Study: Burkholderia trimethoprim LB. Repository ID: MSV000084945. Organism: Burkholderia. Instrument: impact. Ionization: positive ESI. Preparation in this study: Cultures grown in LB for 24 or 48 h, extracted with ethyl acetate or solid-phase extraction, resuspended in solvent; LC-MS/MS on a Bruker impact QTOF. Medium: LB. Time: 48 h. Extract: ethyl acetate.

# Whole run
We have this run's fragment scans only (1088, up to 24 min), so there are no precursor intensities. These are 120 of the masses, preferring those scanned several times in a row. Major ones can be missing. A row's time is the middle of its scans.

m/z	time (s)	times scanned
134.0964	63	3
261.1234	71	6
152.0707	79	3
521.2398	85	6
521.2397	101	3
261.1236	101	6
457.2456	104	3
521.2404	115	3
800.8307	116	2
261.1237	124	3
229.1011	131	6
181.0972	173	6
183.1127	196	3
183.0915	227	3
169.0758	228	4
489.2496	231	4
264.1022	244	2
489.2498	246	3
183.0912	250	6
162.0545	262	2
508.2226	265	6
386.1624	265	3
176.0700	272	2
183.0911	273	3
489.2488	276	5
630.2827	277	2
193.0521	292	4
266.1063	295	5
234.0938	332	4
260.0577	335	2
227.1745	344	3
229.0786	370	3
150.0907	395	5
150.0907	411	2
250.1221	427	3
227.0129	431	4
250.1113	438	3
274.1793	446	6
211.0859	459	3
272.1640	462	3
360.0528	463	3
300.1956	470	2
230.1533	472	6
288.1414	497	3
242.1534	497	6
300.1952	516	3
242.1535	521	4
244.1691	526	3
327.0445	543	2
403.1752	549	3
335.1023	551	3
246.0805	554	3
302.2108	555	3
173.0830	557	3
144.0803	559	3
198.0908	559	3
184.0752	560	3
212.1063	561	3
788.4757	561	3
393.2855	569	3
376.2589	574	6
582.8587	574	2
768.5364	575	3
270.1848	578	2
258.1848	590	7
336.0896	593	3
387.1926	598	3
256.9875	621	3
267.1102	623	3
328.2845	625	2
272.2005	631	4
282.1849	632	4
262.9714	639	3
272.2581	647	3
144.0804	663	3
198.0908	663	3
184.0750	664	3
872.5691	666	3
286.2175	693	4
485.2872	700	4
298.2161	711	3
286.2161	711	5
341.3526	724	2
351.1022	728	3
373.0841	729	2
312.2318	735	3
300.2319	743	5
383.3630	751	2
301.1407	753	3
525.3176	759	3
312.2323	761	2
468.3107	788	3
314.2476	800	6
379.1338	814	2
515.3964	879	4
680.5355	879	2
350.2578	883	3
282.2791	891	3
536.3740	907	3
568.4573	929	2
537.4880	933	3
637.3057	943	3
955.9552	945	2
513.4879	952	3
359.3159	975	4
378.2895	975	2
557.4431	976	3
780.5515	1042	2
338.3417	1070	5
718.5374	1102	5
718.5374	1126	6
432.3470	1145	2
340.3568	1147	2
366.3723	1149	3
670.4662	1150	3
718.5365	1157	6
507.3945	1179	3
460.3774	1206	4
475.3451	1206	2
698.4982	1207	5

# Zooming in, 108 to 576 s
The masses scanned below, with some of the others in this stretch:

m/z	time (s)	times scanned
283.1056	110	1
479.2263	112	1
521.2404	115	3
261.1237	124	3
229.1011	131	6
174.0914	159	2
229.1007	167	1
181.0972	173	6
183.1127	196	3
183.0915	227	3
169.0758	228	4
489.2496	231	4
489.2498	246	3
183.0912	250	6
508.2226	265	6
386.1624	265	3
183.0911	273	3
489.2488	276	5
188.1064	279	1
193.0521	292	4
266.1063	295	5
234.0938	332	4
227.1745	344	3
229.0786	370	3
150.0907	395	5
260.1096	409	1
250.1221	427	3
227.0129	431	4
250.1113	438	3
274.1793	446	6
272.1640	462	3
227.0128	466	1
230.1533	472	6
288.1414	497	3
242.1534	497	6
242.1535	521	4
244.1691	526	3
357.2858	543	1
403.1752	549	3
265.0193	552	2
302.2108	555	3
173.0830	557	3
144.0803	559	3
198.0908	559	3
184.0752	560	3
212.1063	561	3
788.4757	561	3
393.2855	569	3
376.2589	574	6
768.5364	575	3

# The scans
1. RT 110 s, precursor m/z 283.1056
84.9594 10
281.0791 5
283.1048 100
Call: Composition C14H16N2NaO3+; not identified further. Another ion of the same compound would help confirm this.

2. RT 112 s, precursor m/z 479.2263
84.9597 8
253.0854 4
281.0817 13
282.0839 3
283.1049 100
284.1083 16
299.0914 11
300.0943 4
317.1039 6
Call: Ion C24H32N4NaO5+, likely [M+Na]+ of C24H32N4O5; structure open. Another ion of the same compound would help confirm this. Estimated probability 0.84.
Annotated peaks: 281.0817 C17H13O4+ | 283.1049 C14H16N2NaO3+ | 299.0914 C17H15O5+

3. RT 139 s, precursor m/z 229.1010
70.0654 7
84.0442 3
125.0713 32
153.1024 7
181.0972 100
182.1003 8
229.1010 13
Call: Tentatively cyclo(methionylpropyl), CSCCC1NC(=O)C2CCCN2C1=O or a related isomer (C10H16N2O2S, [M+H]+). Estimated probability 0.60.
Annotated peaks: 70.0654 C4H8N+ | 125.0713 C6H9N2O+ | 153.1024 C8H13N2O+ | 181.0972 C9H13N2O2+ | 229.1010 C10H17N2O2S+ precursor

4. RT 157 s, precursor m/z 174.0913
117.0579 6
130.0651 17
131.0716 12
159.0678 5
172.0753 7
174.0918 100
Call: Ion C11H12NO+, likely [M+H]+ of C11H11NO; structure open. Estimated probability 0.75. Class: Quinolines and derivatives.
Annotated peaks: 117.0579 C8H7N+• | 130.0651 C9H8N+ | 159.0678 C10H9NO+• | 174.0918 C11H12NO+ precursor

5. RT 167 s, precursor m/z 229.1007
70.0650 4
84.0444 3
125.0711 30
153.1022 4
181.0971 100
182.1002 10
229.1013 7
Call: Tentatively cyclo(methionylpropyl), CSCCC1NC(=O)C2CCCN2C1=O or a related isomer (C10H16N2O2S, [M+H]+). Estimated probability 0.60.
Annotated peaks: 70.0650 C4H8N+ | 125.0711 C6H9N2O+ | 153.1022 C8H13N2O+ | 181.0971 C9H13N2O2+ | 229.1013 C10H17N2O2S+ precursor

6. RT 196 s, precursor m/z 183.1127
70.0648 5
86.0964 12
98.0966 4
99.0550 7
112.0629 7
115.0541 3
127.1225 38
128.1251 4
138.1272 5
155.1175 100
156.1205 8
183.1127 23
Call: Ion C9H15N2O2+, likely [M+H]+ of C9H14N2O2; structure open. Estimated probability 0.78.
Possible structures for C9H14N2O2 [M+H]+ (probability): Cyclo(dehydroala-Leu), C=C1NC(=O)C(CC(C)C)NC1=O, p=25% | Brevibactin B, CC=C1NC(=O)C(C(C)C)NC1=O, p=4% | something else, p=71%
Annotated peaks: 70.0648 C4H8N+ | 86.0964 C5H12N+ | 98.0966 C6H12N+ | 99.0550 C4H7N2O+ | 127.1225 C7H15N2+ | 155.1175 C8H15N2O+ | 183.1127 C9H15N2O2+ precursor

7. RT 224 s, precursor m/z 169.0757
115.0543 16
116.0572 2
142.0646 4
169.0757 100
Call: [M+H]+ of C11H8N2; best candidate, uncertain: Norharman, c1ccc2c(c1)[nH]c1cnccc12. Estimated probability 0.54. Class: Indoles and derivatives.
Possible structures for C11H8N2 [M+H]+ (probability): Norharman, c1ccc2c(c1)[nH]c1cnccc12, p=54% | 5-Carboline, c1ccc2c(c1)[nH]c1ccncc12, p=4% | something else, p=42%
Annotated peaks: 115.0543 C9H7+ | 142.0646 C10H8N+ | 169.0757 C11H9N2+ precursor

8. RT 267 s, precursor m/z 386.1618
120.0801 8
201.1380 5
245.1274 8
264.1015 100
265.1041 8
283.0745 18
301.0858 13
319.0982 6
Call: Best ion formula, uncertain: C22H20N5O2+. May be an in-source fragment. Estimated probability 0.54.
Annotated peaks: 120.0801 C8H10N+ | 264.1015 C17H14NO2+ | 319.0982 C21H11N4+

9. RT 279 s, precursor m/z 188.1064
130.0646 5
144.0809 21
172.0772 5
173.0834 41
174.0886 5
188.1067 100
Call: Ion C12H14NO+, likely [M+H]+ of C12H13NO; structure open. Estimated probability 0.75.
Annotated peaks: 130.0646 C9H8N+ | 144.0809 C10H10N+ | 173.0834 C11H11NO+• | 188.1067 C12H14NO+ precursor

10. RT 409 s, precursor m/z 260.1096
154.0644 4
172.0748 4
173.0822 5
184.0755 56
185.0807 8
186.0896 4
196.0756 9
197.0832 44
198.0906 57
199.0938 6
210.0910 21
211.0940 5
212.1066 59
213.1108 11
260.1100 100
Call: Formula candidates: C15H18NOS+ 0.89. Top candidate: [M+H]+ of C15H17NOS. If C15H18NOS+: fragment formulas: 212.1066 C14H14NO+, 210.0910 C14H12NO+, 198.0906 C13H12NO+, 196.0756 C13H10NO+, 184.0755 C12H10NO+, 172.0748 C11H10NO+, 154.0644 C11H8N+. Neutral losses: CH4S to 212.1066.

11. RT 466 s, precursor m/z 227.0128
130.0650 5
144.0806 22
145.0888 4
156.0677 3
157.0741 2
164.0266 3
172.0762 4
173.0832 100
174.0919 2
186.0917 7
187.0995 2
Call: Best ion formula, uncertain: C10H9Cl2N2+. The call may need more than this one scan. Much of the strong signal is not assigned to this ion.

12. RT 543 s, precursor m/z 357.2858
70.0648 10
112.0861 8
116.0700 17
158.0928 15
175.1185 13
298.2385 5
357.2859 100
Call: Level 3: C18H36N4O3 | [M+H]+ | Arg-C12:0 or isomer | CCCCCCCCCCCC(=O)NC(CCCN=C(N)N)C(=O)O Chain isomers are possible. Compound class: Organic acids and derivatives > Carboxylic acids and derivatives.
Annotated peaks: 70.0648 C4H8N+ | 112.0861 C5H10N3+ | 116.0700 C5H10NO2+ | 158.0928 C6H12N3O2+ | 175.1185 C6H15N4O2+ | 298.2385 C17H32NO3+ | 357.2859 C18H37N4O3+ precursor

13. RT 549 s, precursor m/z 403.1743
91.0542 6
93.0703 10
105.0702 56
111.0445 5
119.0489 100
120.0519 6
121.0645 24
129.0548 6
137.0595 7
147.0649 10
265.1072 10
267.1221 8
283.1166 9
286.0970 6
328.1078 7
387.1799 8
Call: Ion C22H27O7+, likely [M+H]+ of C22H26O7; structure open. Estimated probability 0.96. Class: Benzene and substituted derivatives.
Possible structures for C22H26O7 [M+H]+ (probability): Cc1ccc(C2OC3COC(c4ccc(CO)cc4)OC3C(C(O)CO)O2)cc1 (in silico), p=6% | Cc1ccc(C2OCC3OC(c4ccc(CO)cc4)OC(C(O)CO)C3O2)cc1 (in silico), p=4% | Cc1ccc(C(=O)OCC(O)C(O)C(O)C2COC(c3ccc(C)cc3)O2)cc1 (in silico), p=4% | something else, p=86%
Annotated peaks: 91.0542 C7H7+ | 93.0703 C7H9+ | 105.0702 C8H9+ | 111.0445 C6H7O2+ | 119.0489 C8H7O+ | 121.0645 C8H9O+ | 129.0548 C6H9O3+ | 137.0595 C8H9O2+ | 147.0649 C6H11O4+ | 265.1072 C14H17O5+ | 267.1221 C14H19O5+ | 283.1166 C14H19O6+

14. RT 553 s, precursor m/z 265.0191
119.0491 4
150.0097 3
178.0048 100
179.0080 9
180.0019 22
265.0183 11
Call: Formula candidates: C12H10ClN2OS+ 0.82. Top candidate: [M+H]+ of C12H9ClN2OS. If C12H10ClN2OS+: assigned ions: 178.0048 C9H5ClNO+, 119.0491 C8H7O+.

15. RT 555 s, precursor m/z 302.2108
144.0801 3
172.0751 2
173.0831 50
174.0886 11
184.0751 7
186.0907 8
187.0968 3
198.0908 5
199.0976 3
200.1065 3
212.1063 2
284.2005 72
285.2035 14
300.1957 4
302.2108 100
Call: Ion C19H28NO2+, likely [M+H]+ of C19H27NO2; structure open. Estimated probability 1.00. Class: Quinolines and derivatives.
Possible structures for C19H27NO2 [M+H]+ (probability): CCCCCCCCCc1c(C)c(O)c2ccccc2[n+]1[O-], p=26% | Cc1c(CCCCCCCCCO)[nH]c2ccccc2c1=O (in silico), p=4% | something else, p=70%
Annotated peaks: 144.0801 C10H10N+ | 173.0831 C11H11NO+• | 186.0907 C12H12NO+ | 284.2005 C19H26NO+ | 302.2108 C19H28NO2+ precursor

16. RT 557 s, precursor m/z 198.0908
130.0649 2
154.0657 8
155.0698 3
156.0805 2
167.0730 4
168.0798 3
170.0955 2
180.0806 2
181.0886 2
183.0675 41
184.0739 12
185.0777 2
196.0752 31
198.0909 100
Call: Composition C13H12NO+; not identified further. Estimated probability 1.00.
Annotated peaks: 130.0649 C9H8N+ | 154.0657 C11H8N+ | 156.0805 C11H10N+ | 168.0798 C12H10N+ | 170.0955 C12H12N+ | 180.0806 C13H10N+ | 183.0675 C12H9NO+• | 198.0909 C13H12NO+ precursor

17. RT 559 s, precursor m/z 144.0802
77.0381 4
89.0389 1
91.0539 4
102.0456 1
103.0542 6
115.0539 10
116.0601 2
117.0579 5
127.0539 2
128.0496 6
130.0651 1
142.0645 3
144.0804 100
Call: Composition C10H10N+; not identified further. Estimated probability 1.00. Class: Indoles and derivatives.
Annotated peaks: 77.0381 C6H5+ | 89.0389 C7H5+ | 91.0539 C7H7+ | 102.0456 C8H6+• | 103.0542 C8H7+ | 115.0539 C9H7+ | 117.0579 C8H7N+• | 127.0539 C10H7+ | 128.0496 C9H6N+ | 130.0651 C9H8N+ | 144.0804 C10H10N+ precursor

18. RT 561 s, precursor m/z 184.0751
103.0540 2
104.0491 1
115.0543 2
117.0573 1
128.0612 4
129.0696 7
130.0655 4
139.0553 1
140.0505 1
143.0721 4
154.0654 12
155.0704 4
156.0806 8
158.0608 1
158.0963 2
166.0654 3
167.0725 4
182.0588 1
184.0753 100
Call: Composition C12H10NO+; not identified further. Estimated probability 1.00.
Annotated peaks: 103.0540 C8H7+ | 104.0491 C7H6N+ | 115.0543 C9H7+ | 128.0612 C10H8+• | 129.0696 C10H9+ | 130.0655 C9H8N+ | 143.0721 C10H9N+• | 154.0654 C11H8N+ | 156.0806 C11H10N+ | 166.0654 C12H8N+ | 167.0725 C12H9N+• | 184.0753 C12H10NO+ precursor

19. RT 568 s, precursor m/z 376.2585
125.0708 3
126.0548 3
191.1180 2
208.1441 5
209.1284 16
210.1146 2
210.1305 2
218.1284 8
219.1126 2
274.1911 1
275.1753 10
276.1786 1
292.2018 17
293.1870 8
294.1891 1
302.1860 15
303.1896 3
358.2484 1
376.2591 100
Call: Composition C21H34N3O3+; not identified further. Estimated probability 0.94. Class: Benzene and substituted derivatives.
Annotated peaks: 125.0708 C6H9N2O+ | 126.0548 C6H8NO2+ | 191.1180 C11H15N2O+ | 208.1441 C11H18N3O+ | 209.1284 C11H17N2O2+ | 218.1284 C12H16N3O+ | 219.1126 C12H15N2O2+ | 274.1911 C16H24N3O+ | 275.1753 C16H23N2O2+ | 292.2018 C16H26N3O2+ | 293.1870 C19H23N3+• | 302.1860 C17H24N3O2+ | 376.2591 C21H34N3O3+ precursor

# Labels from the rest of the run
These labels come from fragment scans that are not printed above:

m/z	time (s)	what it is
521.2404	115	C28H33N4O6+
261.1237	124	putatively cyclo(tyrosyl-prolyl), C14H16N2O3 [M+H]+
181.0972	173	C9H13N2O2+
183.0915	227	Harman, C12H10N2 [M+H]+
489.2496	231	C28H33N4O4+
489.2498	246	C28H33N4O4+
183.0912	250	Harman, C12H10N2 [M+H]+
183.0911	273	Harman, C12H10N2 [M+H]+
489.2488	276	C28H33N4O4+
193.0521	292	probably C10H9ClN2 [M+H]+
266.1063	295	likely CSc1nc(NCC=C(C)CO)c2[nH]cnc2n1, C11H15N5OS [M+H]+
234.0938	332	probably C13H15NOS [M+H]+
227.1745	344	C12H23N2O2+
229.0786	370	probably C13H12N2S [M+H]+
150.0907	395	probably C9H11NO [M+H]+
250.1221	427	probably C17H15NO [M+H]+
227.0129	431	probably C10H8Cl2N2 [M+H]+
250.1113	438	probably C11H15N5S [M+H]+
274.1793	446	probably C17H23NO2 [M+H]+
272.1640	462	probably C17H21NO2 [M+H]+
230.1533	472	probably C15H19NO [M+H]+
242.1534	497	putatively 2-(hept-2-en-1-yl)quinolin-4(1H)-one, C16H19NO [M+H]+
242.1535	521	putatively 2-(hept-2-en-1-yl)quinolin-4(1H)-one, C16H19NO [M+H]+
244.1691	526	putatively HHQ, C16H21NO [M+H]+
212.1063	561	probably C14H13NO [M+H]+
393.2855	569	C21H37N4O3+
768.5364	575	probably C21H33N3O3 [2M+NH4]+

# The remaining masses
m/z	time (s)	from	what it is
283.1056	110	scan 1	probably C14H16N2NaO3+
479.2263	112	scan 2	probably C24H32N4O5 [M+Na]+
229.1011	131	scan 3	tentatively cyclo(methionylpropyl) or an isomer, C10H16N2O2S [M+H]+
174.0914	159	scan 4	probably C11H11NO [M+H]+
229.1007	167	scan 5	tentatively cyclo(methionylpropyl) or an isomer, C10H16N2O2S [M+H]+
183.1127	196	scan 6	probably C9H14N2O2 [M+H]+
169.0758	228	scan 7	tentatively Norharman, C11H8N2 [M+H]+
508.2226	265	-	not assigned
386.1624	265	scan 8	tentatively C22H20N5O2+
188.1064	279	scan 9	probably C12H13NO [M+H]+
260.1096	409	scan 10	not assigned
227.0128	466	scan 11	tentatively C10H9Cl2N2+ (the spectrum may be mixed)
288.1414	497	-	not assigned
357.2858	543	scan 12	tentatively Arg-C12:0 or an isomer, C18H36N4O3 [M+H]+
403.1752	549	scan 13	probably C22H26O7 [M+H]+
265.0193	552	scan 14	not assigned
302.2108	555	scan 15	probably C19H27NO2 [M+H]+
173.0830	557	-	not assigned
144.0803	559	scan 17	C10H10N+
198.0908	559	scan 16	C13H12NO+
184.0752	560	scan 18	C12H10NO+
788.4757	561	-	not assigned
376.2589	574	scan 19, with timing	probably [M+H]+ of the molecule that gives 768.5364 (C21H33N3O3)

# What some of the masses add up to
- At 575 s, 2 masses probably come from one molecule, C21H33N3O3: 768.5364 [2M+NH4]+ and 376.2589 [M+H]+.